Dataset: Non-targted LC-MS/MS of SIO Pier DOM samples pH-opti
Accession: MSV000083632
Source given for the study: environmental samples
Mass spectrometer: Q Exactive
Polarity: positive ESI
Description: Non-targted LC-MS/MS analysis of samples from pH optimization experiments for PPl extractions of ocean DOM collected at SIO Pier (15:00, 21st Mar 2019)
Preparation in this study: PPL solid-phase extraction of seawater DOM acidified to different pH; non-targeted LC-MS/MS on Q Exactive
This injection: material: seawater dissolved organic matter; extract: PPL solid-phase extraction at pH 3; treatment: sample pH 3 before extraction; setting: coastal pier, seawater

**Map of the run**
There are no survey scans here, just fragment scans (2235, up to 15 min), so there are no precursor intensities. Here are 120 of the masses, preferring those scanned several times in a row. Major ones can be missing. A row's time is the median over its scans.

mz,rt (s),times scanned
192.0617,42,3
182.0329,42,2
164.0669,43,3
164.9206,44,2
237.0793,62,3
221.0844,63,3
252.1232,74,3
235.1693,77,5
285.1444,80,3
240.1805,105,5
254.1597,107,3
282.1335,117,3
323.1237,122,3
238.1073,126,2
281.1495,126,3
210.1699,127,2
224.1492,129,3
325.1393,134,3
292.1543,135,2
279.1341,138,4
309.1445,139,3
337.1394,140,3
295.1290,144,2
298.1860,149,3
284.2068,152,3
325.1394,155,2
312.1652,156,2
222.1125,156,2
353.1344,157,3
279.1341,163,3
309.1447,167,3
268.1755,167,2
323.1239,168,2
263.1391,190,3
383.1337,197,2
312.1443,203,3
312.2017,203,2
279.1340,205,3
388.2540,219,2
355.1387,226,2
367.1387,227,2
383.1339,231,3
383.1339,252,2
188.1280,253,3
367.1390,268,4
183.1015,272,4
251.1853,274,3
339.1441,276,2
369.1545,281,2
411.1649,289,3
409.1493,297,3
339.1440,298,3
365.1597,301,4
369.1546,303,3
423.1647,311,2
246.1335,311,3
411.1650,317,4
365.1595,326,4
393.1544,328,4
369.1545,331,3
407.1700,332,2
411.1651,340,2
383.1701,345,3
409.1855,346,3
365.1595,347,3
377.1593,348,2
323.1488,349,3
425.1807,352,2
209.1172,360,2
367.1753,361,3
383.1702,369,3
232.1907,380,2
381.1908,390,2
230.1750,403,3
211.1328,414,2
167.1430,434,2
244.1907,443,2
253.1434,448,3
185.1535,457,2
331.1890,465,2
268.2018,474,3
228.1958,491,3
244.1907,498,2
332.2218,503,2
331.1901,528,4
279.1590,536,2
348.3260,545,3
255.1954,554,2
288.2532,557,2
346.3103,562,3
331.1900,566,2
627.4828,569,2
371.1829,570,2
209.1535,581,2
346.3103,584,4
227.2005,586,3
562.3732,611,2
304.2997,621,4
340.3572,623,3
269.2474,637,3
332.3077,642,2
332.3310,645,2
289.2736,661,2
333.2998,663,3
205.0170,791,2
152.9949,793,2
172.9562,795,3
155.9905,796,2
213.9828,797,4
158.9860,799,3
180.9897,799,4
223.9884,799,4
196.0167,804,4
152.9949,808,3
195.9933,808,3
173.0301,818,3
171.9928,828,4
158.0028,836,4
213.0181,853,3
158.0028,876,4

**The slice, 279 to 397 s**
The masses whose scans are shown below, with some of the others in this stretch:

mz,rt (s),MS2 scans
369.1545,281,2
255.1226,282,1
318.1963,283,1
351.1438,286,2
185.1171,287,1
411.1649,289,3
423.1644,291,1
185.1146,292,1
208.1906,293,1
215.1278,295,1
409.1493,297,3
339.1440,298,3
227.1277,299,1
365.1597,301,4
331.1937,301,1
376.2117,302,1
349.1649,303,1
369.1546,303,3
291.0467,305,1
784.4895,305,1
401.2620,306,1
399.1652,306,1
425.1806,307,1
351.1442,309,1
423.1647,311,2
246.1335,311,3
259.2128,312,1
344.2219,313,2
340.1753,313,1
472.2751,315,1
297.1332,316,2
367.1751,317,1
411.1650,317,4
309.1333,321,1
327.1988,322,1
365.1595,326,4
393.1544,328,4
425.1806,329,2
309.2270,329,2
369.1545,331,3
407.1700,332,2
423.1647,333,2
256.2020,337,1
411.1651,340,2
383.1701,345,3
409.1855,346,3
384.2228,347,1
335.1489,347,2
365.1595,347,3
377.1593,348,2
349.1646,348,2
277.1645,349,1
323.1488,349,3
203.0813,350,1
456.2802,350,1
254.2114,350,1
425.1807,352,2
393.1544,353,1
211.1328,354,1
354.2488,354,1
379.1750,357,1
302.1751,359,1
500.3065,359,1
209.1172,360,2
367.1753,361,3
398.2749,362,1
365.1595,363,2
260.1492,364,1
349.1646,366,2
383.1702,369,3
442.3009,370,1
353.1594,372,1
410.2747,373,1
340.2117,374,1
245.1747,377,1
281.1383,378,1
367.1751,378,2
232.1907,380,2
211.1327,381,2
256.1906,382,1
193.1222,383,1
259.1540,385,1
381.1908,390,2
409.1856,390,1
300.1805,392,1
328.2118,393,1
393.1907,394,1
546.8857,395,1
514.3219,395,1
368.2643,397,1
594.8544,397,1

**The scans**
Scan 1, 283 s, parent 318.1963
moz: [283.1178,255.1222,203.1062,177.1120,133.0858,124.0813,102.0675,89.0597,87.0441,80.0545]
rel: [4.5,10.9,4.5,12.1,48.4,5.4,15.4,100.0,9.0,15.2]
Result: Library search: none. No confident formula. Low-mass fragments fit 89.0597 C4H9O2+, 87.0441 C4H7O2+.

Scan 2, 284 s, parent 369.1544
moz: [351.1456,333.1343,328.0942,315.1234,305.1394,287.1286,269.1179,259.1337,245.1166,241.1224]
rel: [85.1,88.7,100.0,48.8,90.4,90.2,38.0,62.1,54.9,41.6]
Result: Likely formula C18H24O8 ([M+H]+, ion C18H25O8+).

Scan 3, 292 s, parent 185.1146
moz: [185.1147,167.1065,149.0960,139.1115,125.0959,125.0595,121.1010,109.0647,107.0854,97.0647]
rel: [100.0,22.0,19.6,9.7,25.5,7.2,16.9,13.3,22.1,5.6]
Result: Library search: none. No confident formula. Low-mass fragments fit 125.0595 C7H9O2+, 109.0647 C7H9O+.

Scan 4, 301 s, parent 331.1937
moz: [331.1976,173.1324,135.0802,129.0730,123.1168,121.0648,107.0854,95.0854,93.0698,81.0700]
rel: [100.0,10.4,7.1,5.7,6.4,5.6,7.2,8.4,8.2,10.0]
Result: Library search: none. Tentative formulas, best first: C17H31O4S+ 0.70. Top candidate: [M+H]+ of C17H30O4S. Under C17H31O4S+: fragments: 173.1324 C13H17+, 135.0802 C9H11O+, 129.0730 C7H13S+, 123.1168 C9H15+, 121.0648 C8H9O+, 107.0854 C8H11+, 95.0854 C7H11+, 93.0698 C7H9+, 81.0700 C6H9+.

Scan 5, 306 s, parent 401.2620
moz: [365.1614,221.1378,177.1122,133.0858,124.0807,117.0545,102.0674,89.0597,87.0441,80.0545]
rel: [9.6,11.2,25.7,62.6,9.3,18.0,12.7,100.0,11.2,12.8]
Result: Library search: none. No confident formula. Low-mass fragments fit 133.0858 C6H13O3+, 117.0545 C5H9O3+, 89.0597 C4H9O2+, 87.0441 C4H7O2+.

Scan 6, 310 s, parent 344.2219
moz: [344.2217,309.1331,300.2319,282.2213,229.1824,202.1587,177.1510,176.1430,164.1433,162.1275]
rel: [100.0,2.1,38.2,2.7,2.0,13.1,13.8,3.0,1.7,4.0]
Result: Likely formula C21H29NO3 ([M+H]+, ion C21H30NO3+). (p = 0.71). Class: Pyridines and derivatives.
Fragment ions: 344.2217 C21H30NO3+ precursor | 300.2319 C20H30NO+ (loss of CO2) | 282.2213 C20H28N+ (loss of CH2O3) | 202.1587 C14H20N+ | 177.1510 C12H19N+• | 176.1430 C12H18N+ | 164.1433 C11H18N+ | 162.1275 C11H16N+

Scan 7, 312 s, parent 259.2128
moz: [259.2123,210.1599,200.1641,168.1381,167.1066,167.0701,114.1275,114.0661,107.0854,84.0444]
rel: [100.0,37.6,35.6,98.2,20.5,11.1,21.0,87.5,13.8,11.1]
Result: Best ion formula, uncertain: C12H27N4O2+. (p = 0.75).
Fragment ions: 259.2123 C12H27N4O2+ precursor | 210.1599 C11H20N3O+ | 200.1641 C11H22NO2+ (loss of CH5N3) | 168.1381 C10H18NO+ (loss of C2H9N3O) | 114.1275 C7H16N+ | 114.0661 C4H8N3O+ | 107.0854 C8H11+ | 84.0444 C4H6NO+

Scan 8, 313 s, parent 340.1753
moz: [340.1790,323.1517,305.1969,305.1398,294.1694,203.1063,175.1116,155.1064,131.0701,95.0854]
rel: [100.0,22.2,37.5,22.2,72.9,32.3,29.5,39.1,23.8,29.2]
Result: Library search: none. No confident formula. Losses from the precursor: CH2O2 to 294.1694. Low-mass fragments fit 155.1064 C9H15O2+, 131.0701 C6H11O3+, 95.0854 C7H11+.

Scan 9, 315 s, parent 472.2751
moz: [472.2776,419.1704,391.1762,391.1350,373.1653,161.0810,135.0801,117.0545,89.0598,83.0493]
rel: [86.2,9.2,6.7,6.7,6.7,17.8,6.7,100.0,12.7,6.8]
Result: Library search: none. Tentative formulas, best first: C20H42NO11+ 0.69. Under C20H42NO11+: peaks explained: 161.0810 C7H13O4+, 135.0801 C9H11O+, 117.0545 C5H9O3+, 89.0598 C4H9O2+, 83.0493 C5H7O+.

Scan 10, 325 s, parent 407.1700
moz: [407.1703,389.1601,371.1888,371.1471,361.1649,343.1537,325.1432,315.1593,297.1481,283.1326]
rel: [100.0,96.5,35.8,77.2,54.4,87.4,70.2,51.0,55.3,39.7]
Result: Likely formula C21H26O8 ([M+H]+, ion C21H27O8+). (p = 0.84).
Fragment ions: 407.1703 C21H27O8+ precursor | 389.1601 C21H25O7+ (loss of H2O) | 361.1649 C20H25O6+ (loss of CH2O2) | 343.1537 C20H23O5+ (loss of CH2O2 + H2O) | 325.1432 C20H21O4+ | 315.1593 C19H23O4+ (loss of C2H4O4) | 297.1481 C19H21O3+ | 283.1326 C18H19O3+

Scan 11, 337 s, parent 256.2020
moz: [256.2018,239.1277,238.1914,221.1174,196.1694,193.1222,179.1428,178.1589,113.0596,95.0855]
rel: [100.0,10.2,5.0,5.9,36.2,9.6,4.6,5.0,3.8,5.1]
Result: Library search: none. Tentative formulas, best first: C13H26N3O2+ 0.73. Top candidate: [M+H]+ of C13H25N3O2. Under C13H26N3O2+: fragment formulas: 238.1914 C13H24N3O+, 196.1694 C12H22NO+, 179.1428 C12H19O+, 178.1589 C12H20N+, 113.0596 C6H9O2+, 95.0855 C7H11+. Losses from the precursor: H2O to 238.1914.

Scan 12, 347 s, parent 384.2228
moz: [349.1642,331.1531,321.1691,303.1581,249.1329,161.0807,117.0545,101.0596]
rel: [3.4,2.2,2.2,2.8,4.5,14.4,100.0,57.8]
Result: Likely formula C16H30O9 ([M+NH4]+, ion C16H34NO9+). (p = 0.93).
Fragment ions: 249.1329 C11H21O6+ | 161.0807 C7H13O4+ | 117.0545 C5H9O3+ | 101.0596 C5H9O2+
Possible structures for C16H30O9 [M+NH4]+ (probability): 0.10 CCOC(=O)CCOCCOCCOCCOCCOCC(=O)OC | 0.05 COC(=O)COCCOCCOCCOCCOCCOCC(C)=O (in silico) | 0.85 something else

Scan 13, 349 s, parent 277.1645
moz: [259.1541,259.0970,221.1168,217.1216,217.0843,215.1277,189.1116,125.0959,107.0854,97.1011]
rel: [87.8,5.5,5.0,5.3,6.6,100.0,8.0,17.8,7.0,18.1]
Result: Likely formula C13H24O6 ([M+H]+, ion C13H25O6+). (p = 0.97).
Fragment ions: 259.1541 C13H23O5+ (loss of H2O) | 215.1277 C11H19O4+ (loss of C2H6O2) | 189.1116 C9H17O4+ (loss of C4H8O2) | 125.0959 C8H13O+ | 107.0854 C8H11+ | 97.1011 C7H13+
Possible structures for C13H24O6 [M+H]+ (probability): 0.48 bis(2-hydroxyethyl) nonanedioate, O=C(CCCCCCCC(=O)OCCO)OCCO | 0.10 9-[2-(2-hydroxyethoxy)ethoxy]-9-oxononanoic acid, O=C(O)CCCCCCCC(=O)OCCOCCO | 0.42 something else

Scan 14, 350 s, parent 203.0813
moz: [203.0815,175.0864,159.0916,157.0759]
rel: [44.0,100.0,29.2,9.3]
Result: Likely formula C11H10N2O2 ([M+H]+, ion C11H11N2O2+). (p = 0.97).
Fragment ions: 203.0815 C11H11N2O2+ precursor | 175.0864 C10H11N2O+ (loss of CO) | 159.0916 C10H11N2+ (loss of CO2) | 157.0759 C10H9N2+ (loss of CH2O2)
Possible structures for C11H10N2O2 [M+H]+ (probability): 0.29 6,7-dimethylquinoxaline-2-carboxylic acid, Cc1cc2ncc(C(=O)O)nc2cc1C | 0.71 something else

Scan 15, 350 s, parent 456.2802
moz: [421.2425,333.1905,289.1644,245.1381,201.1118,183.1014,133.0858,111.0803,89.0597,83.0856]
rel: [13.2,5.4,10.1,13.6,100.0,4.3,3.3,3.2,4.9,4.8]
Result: Likely formula C20H38O10 ([M+NH4]+, ion C20H42NO10+). (p = 0.99).
Fragment ions: 421.2425 C20H37O9+ (loss of H2O + NH3) | 245.1381 C12H21O5+ | 201.1118 C10H17O4+ | 183.1014 C10H15O3+ | 89.0597 C4H9O2+ | 83.0856 C6H11+
Possible structures for C20H38O10 [M+NH4]+ (probability): 0.18 O=C(O)CCCCCCC(=O)OCCOCCOCCOCCOCCOCCO (in silico) | 0.82 something else

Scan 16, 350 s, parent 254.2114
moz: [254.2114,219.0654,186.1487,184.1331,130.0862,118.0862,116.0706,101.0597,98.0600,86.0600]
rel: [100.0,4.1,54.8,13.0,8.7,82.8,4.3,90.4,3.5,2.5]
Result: Ion formula C15H28NO2+; adduct and structure open. (p = 1.00).
Fragment ions: 254.2114 C15H28NO2+ precursor | 186.1487 C10H20NO2+ (loss of C5H8) | 184.1331 C10H18NO2+ (loss of C5H10) | 130.0862 C6H12NO2+ | 118.0862 C5H12NO2+ | 116.0706 C5H10NO2+ | 101.0597 C5H9O2+

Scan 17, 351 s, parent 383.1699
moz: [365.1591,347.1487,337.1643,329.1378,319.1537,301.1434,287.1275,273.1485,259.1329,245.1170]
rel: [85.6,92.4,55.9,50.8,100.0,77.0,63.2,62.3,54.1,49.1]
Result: Likely formula C19H26O8 ([M+H]+, ion C19H27O8+). (p = 0.94).
Fragment ions: 365.1591 C19H25O7+ (loss of H2O) | 347.1487 C19H23O6+ (loss of 2 H2O) | 337.1643 C18H25O6+ (loss of CH2O2) | 329.1378 C19H21O5+ (loss of 3 H2O) | 319.1537 C18H23O5+ (loss of CH2O2 + H2O) | 301.1434 C18H21O4+ | 287.1275 C17H19O4+ | 273.1485 C17H21O3+ | 259.1329 C16H19O3+ | 245.1170 C15H17O3+

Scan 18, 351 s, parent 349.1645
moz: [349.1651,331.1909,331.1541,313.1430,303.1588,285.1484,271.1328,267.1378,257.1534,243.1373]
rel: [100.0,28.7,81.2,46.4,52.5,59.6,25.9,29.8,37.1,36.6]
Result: Ion formula C19H25O6+; adduct and structure open. (p = 1.00).
Fragment ions: 349.1651 C19H25O6+ precursor | 331.1541 C19H23O5+ (loss of H2O) | 313.1430 C19H21O4+ (loss of 2 H2O) | 303.1588 C18H23O4+ (loss of CH2O2) | 285.1484 C18H21O3+ (loss of CH2O2 + H2O) | 271.1328 C17H19O3+ (loss of C2H6O3) | 267.1378 C18H19O2+ | 257.1534 C17H21O2+ (loss of C2H4O4) | 243.1373 C16H19O2+

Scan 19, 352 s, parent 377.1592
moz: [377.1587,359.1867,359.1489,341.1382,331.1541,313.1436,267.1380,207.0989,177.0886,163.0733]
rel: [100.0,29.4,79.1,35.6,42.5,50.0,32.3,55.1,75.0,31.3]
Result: Likely formula C20H24O7 ([M+H]+, ion C20H25O7+). (p = 0.85).
Fragment ions: 377.1587 C20H25O7+ precursor | 359.1489 C20H23O6+ (loss of H2O) | 341.1382 C20H21O5+ (loss of 2 H2O) | 331.1541 C19H23O5+ (loss of CH2O2) | 313.1436 C19H21O4+ (loss of CH2O2 + H2O) | 267.1380 C18H19O2+
Possible structures for C20H24O7 [M+H]+ (probability): 0.27 Ailanthone, C=C1C(O)C2(O)OCC34C(CC5C(C)=CC(=O)C(O)C5(C)C23)OC(=O)CC14 | 0.09 Shinjudilactone, CC1=CC(=O)C(O)C2(C)C1CC1OC(=O)CC3C(C)C4(O)C(=O)OCC13C42 | 0.03 CC1C(=O)OC2CC34C5CC(C(C)(C)C)C36CC(=O)OC6OC4(C(=O)O5)C21 | 0.61 something else

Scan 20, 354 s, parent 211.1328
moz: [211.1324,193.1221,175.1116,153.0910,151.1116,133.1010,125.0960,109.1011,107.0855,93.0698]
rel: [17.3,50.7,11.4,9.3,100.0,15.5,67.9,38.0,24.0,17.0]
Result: Likely formula C12H18O3 ([M+H]+, ion C12H19O3+). (p = 0.76).
Fragment ions: 211.1324 C12H19O3+ precursor | 193.1221 C12H17O2+ (loss of H2O) | 175.1116 C12H15O+ (loss of 2 H2O) | 153.0910 C9H13O2+ (loss of C3H6O) | 151.1116 C10H15O+ (loss of C2H4O2) | 133.1010 C10H13+ (loss of C2H6O3) | 125.0960 C8H13O+ (loss of C4H6O2) | 109.1011 C8H13+ | 107.0855 C8H11+ | 93.0698 C7H9+

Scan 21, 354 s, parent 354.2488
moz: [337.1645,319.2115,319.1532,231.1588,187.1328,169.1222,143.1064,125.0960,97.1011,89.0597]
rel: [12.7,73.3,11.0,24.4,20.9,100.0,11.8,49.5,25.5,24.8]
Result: Likely formula C16H32O7 ([M+NH4]+, ion C16H36NO7+). (p = 0.98).
Fragment ions: 319.2115 C16H31O6+ (loss of H2O + NH3) | 187.1328 C10H19O3+ | 169.1222 C10H17O2+ | 143.1064 C8H15O2+ | 125.0960 C8H13O+ | 97.1011 C7H13+ | 89.0597 C4H9O2+

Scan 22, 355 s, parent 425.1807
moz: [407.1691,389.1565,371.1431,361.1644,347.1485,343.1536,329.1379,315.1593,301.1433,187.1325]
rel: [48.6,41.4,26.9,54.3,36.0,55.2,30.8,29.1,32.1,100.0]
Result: Likely formula C21H28O9 ([M+H]+, ion C21H29O9+). (p = 0.89). Class: Prenol lipids.
Fragment ions: 407.1691 C21H27O8+ (loss of H2O) | 361.1644 C20H25O6+ (loss of CH2O2 + H2O) | 347.1485 C19H23O6+ (loss of C2H6O3) | 343.1536 C20H23O5+ | 329.1379 C19H21O5+ | 315.1593 C19H23O4+ | 301.1433 C18H21O4+ | 187.1325 C10H19O3+

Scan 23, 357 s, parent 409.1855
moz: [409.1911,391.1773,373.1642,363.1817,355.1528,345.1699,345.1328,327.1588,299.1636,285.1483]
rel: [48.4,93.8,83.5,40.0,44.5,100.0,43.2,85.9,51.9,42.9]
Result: Likely formula C21H28O8 ([M+H]+, ion C21H29O8+). (p = 0.96). Class: Prenol lipids.
Fragment ions: 373.1642 C21H25O6+ (loss of 2 H2O) | 355.1528 C21H23O5+ (loss of 3 H2O) | 345.1699 C20H25O5+ (loss of CH2O2 + H2O) | 345.1328 C19H21O6+ | 327.1588 C20H23O4+ | 299.1636 C19H23O3+ | 285.1483 C18H21O3+

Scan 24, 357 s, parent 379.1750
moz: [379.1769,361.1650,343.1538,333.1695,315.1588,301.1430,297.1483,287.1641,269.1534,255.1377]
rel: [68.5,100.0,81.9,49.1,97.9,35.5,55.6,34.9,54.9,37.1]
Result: Ion formula C20H27O7+; adduct and structure open. (p = 1.00).
Fragment ions: 379.1769 C20H27O7+ precursor | 361.1650 C20H25O6+ (loss of H2O) | 343.1538 C20H23O5+ (loss of 2 H2O) | 333.1695 C19H25O5+ (loss of CH2O2) | 315.1588 C19H23O4+ (loss of CH2O2 + H2O) | 301.1430 C18H21O4+ (loss of C2H6O3) | 297.1483 C19H21O3+ | 287.1641 C18H23O3+ (loss of C2H4O4) | 269.1534 C18H21O2+ | 255.1377 C17H19O2+

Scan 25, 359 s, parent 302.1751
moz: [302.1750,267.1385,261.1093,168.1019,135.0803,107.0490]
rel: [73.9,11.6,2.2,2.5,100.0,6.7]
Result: Ion formula C18H24NO3+; adduct and structure open. (p = 1.00). Class: Benzene and substituted derivatives.
Fragment ions: 302.1750 C18H24NO3+ precursor | 267.1385 C18H19O2+ (loss of H2O + NH3) | 135.0803 C9H11O+ | 107.0490 C7H7O+

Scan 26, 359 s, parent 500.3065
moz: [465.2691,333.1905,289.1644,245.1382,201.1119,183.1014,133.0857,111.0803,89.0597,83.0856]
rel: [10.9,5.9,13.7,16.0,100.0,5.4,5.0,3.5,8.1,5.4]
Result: Likely formula C22H42O11 ([M+NH4]+, ion C22H46NO11+). (p = 0.97).
Fragment ions: 465.2691 C22H41O10+ (loss of H2O + NH3) | 245.1382 C12H21O5+ | 201.1119 C10H17O4+ | 183.1014 C10H15O3+ | 133.0857 C6H13O3+ | 89.0597 C4H9O2+ | 83.0856 C6H11+

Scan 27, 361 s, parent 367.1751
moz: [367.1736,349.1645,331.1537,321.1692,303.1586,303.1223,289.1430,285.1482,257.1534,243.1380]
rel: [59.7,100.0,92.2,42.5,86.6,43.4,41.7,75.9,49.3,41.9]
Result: Likely formula C19H26O7 ([M+H]+, ion C19H27O7+). (p = 0.94).
Fragment ions: 367.1736 C19H27O7+ precursor | 349.1645 C19H25O6+ (loss of H2O) | 331.1537 C19H23O5+ (loss of 2 H2O) | 321.1692 C18H25O5+ (loss of CH2O2) | 303.1586 C18H23O4+ (loss of CH2O2 + H2O) | 303.1223 C17H19O5+ | 289.1430 C17H21O4+ (loss of C2H6O3) | 285.1482 C18H21O3+ | 257.1534 C17H21O2+ | 243.1380 C16H19O2+

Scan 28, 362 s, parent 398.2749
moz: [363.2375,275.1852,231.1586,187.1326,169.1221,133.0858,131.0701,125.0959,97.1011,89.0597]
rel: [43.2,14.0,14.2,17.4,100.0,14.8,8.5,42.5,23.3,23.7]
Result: Likely formula C18H36O8 ([M+NH4]+, ion C18H40NO8+). (p = 0.99).
Fragment ions: 363.2375 C18H35O7+ (loss of H2O + NH3) | 187.1326 C10H19O3+ | 169.1221 C10H17O2+ | 133.0858 C6H13O3+ | 131.0701 C6H11O3+ | 125.0959 C8H13O+ | 97.1011 C7H13+ | 89.0597 C4H9O2+

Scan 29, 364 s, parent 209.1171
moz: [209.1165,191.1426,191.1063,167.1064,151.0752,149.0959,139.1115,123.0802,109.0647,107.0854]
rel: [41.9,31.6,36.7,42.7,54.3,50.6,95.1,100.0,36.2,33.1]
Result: Ion formula C12H17O3+; adduct and structure open. (p = 1.00).
Fragment ions: 209.1165 C12H17O3+ precursor | 191.1063 C12H15O2+ (loss of H2O) | 167.1064 C10H15O2+ (loss of C2H2O) | 151.0752 C9H11O2+ (loss of C3H6O) | 149.0959 C10H13O+ (loss of C2H4O2) | 139.1115 C9H15O+ (loss of C3H2O2) | 123.0802 C8H11O+ (loss of C4H6O2) | 109.0647 C7H9O+ | 107.0854 C8H11+

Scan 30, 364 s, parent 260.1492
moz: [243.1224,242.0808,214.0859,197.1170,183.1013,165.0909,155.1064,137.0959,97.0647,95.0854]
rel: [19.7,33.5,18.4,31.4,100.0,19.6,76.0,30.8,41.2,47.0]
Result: Ion formula C12H22NO5+; adduct and structure open. (p = 1.00).
Fragment ions: 243.1224 C12H19O5+ (loss of NH3) | 197.1170 C11H17O3+ (loss of CH5NO2) | 183.1013 C10H15O3+ (loss of C2H7NO2) | 165.0909 C10H13O2+ | 155.1064 C9H15O2+ | 137.0959 C9H13O+ | 97.0647 C6H9O+ | 95.0854 C7H11+

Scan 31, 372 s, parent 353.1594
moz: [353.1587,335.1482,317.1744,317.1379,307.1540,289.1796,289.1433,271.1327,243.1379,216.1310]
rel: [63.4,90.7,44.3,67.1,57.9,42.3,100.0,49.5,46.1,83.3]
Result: Likely formula C18H24O7 ([M+H]+, ion C18H25O7+). (p = 0.84).
Fragment ions: 353.1587 C18H25O7+ precursor | 335.1482 C18H23O6+ (loss of H2O) | 317.1379 C18H21O5+ (loss of 2 H2O) | 307.1540 C17H23O5+ (loss of CH2O2) | 289.1433 C17H21O4+ (loss of CH2O2 + H2O) | 271.1327 C17H19O3+ | 243.1379 C16H19O2+

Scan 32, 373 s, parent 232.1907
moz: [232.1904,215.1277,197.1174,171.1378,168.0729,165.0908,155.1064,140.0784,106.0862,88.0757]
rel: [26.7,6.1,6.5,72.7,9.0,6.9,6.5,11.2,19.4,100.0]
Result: Likely formula C12H25NO3 ([M+H]+, ion C12H26NO3+). (p = 0.86).
Fragment ions: 232.1904 C12H26NO3+ precursor | 171.1378 C10H19O2+ (loss of C2H7NO) | 155.1064 C9H15O2+ | 106.0862 C4H12NO2+ | 88.0757 C4H10NO+
Possible structures for C12H25NO3 [M+H]+ (probability): 0.42 N,N-bis(2-hydroxyethyl)octanamide, CCCCCCCC(=O)N(CCO)CCO | 0.58 something else

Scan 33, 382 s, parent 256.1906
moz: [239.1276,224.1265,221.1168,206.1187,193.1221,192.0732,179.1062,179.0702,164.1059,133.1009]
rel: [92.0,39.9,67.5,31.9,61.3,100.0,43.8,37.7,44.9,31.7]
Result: Best ion formula, uncertain: C14H26NO3+. The call may need more than this one scan.

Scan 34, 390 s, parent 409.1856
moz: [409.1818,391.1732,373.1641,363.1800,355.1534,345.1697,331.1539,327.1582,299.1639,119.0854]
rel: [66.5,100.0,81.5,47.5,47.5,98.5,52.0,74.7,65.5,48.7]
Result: Likely formula C21H28O8 ([M+H]+, ion C21H29O8+). (p = 0.95). Class: Prenol lipids.
Fragment ions: 409.1818 C21H29O8+ precursor | 373.1641 C21H25O6+ (loss of 2 H2O) | 363.1800 C20H27O6+ (loss of CH2O2) | 355.1534 C21H23O5+ (loss of 3 H2O) | 345.1697 C20H25O5+ (loss of CH2O2 + H2O) | 331.1539 C19H23O5+ (loss of C2H6O3) | 327.1582 C20H23O4+ | 299.1639 C19H23O3+ | 119.0854 C9H11+

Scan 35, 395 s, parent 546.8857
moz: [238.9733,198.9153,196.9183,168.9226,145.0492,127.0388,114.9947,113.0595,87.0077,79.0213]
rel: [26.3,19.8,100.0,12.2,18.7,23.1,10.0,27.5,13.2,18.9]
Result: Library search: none. No confident formula. Low-mass fragments fit 145.0492 C6H9O4+, 127.0388 C6H7O3+, 113.0595 C6H9O2+, 87.0077 C3H3O3+.

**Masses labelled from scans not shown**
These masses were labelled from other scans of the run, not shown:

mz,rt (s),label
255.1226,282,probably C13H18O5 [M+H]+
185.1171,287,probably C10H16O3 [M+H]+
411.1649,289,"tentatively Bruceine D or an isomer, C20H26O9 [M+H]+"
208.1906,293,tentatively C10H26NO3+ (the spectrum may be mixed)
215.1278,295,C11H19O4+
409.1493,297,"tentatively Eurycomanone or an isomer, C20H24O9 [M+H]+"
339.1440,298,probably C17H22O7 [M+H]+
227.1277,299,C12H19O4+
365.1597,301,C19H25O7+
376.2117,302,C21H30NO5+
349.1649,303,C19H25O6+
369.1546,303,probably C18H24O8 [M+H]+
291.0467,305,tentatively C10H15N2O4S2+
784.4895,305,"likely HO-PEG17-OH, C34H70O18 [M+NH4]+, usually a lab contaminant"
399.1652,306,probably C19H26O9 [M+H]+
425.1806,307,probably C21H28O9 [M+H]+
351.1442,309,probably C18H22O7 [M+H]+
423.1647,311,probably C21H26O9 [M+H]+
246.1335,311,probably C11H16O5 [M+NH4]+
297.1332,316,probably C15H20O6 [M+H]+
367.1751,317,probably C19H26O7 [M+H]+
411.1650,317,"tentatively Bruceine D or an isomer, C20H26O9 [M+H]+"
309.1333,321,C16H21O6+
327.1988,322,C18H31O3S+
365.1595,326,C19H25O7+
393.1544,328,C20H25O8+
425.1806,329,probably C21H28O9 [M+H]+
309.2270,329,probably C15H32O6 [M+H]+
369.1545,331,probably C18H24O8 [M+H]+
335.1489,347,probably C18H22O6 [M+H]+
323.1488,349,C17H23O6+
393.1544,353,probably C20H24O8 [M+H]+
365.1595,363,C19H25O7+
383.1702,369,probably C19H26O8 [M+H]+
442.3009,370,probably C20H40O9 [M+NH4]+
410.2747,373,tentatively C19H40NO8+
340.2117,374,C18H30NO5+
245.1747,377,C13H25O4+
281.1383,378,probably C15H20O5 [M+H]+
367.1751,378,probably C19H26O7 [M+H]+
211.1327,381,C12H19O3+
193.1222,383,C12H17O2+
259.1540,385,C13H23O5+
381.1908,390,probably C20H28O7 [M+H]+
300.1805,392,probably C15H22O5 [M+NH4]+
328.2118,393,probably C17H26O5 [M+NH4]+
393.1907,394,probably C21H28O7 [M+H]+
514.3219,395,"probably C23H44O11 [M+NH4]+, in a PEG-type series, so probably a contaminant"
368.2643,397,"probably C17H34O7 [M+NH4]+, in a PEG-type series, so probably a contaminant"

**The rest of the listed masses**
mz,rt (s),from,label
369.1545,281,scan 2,probably C18H24O8 [M+H]+
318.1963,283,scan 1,unknown
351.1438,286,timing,probably [M+H-H2O]+ of the molecule that gives 369.1545 (C18H24O8)
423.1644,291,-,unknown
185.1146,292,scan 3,unknown
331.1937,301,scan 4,unknown
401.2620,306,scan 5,unknown
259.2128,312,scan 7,tentatively C12H27N4O2+
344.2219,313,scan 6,probably C21H29NO3 [M+H]+
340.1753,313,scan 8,unknown
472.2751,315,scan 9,unknown
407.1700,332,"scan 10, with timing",probably [M+H-H2O]+ of the molecule that gives 425.1806 (C21H28O9)
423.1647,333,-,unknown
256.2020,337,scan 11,unknown
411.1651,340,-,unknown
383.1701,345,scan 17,probably C19H26O8 [M+H]+
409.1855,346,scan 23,probably C21H28O8 [M+H]+
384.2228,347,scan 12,probably C16H30O9 [M+NH4]+
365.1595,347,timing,probably [M+H-H2O]+ of the molecule that gives 383.1701 (C19H26O8)
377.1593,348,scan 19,probably C20H24O7 [M+H]+
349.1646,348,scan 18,C19H25O6+
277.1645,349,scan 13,probably C13H24O6 [M+H]+
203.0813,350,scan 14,probably C11H10N2O2 [M+H]+
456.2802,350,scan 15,"probably C20H38O10 [M+NH4]+, in a PEG-type series, so probably a contaminant"
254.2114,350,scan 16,C15H28NO2+
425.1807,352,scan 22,probably C21H28O9 [M+H]+
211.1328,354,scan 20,probably C12H18O3 [M+H]+
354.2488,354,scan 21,probably C16H32O7 [M+NH4]+
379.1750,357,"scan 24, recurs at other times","C20H27O7+ (perhaps background, or a peak's tail)"
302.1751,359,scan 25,C18H24NO3+
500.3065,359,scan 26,"probably C22H42O11 [M+NH4]+, in a PEG-type series, so probably a contaminant"
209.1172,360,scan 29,C12H17O3+
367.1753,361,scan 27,probably C19H26O7 [M+H]+
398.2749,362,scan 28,probably C18H36O8 [M+NH4]+
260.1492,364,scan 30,C12H22NO5+
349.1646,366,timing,probably [M+H-H2O]+ of the molecule that gives 367.1753 (C19H26O7)
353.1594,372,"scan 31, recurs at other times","probably C18H24O7 [M+H]+ (perhaps background, or a peak's tail)"
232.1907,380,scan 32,probably C12H25NO3 [M+H]+
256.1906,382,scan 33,tentatively C14H26NO3+
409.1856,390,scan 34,probably C21H28O8 [M+H]+
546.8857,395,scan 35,unknown
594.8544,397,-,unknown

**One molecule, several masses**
- At 281 s, 2 masses probably come from one molecule, C18H24O8: 369.1545 [M+H]+ and 351.1438 [M+H-H2O]+.
- At 329 s, 2 masses probably come from one molecule, C21H28O9: 425.1806 [M+H]+ and 407.1700 [M+H-H2O]+.
- At 345 s, 2 masses probably come from one molecule, C19H26O8: 383.1701 [M+H]+ and 365.1595 [M+H-H2O]+.
- At 361 s, 2 masses probably come from one molecule, C19H26O7: 367.1753 [M+H]+ and 349.1646 [M+H-H2O]+.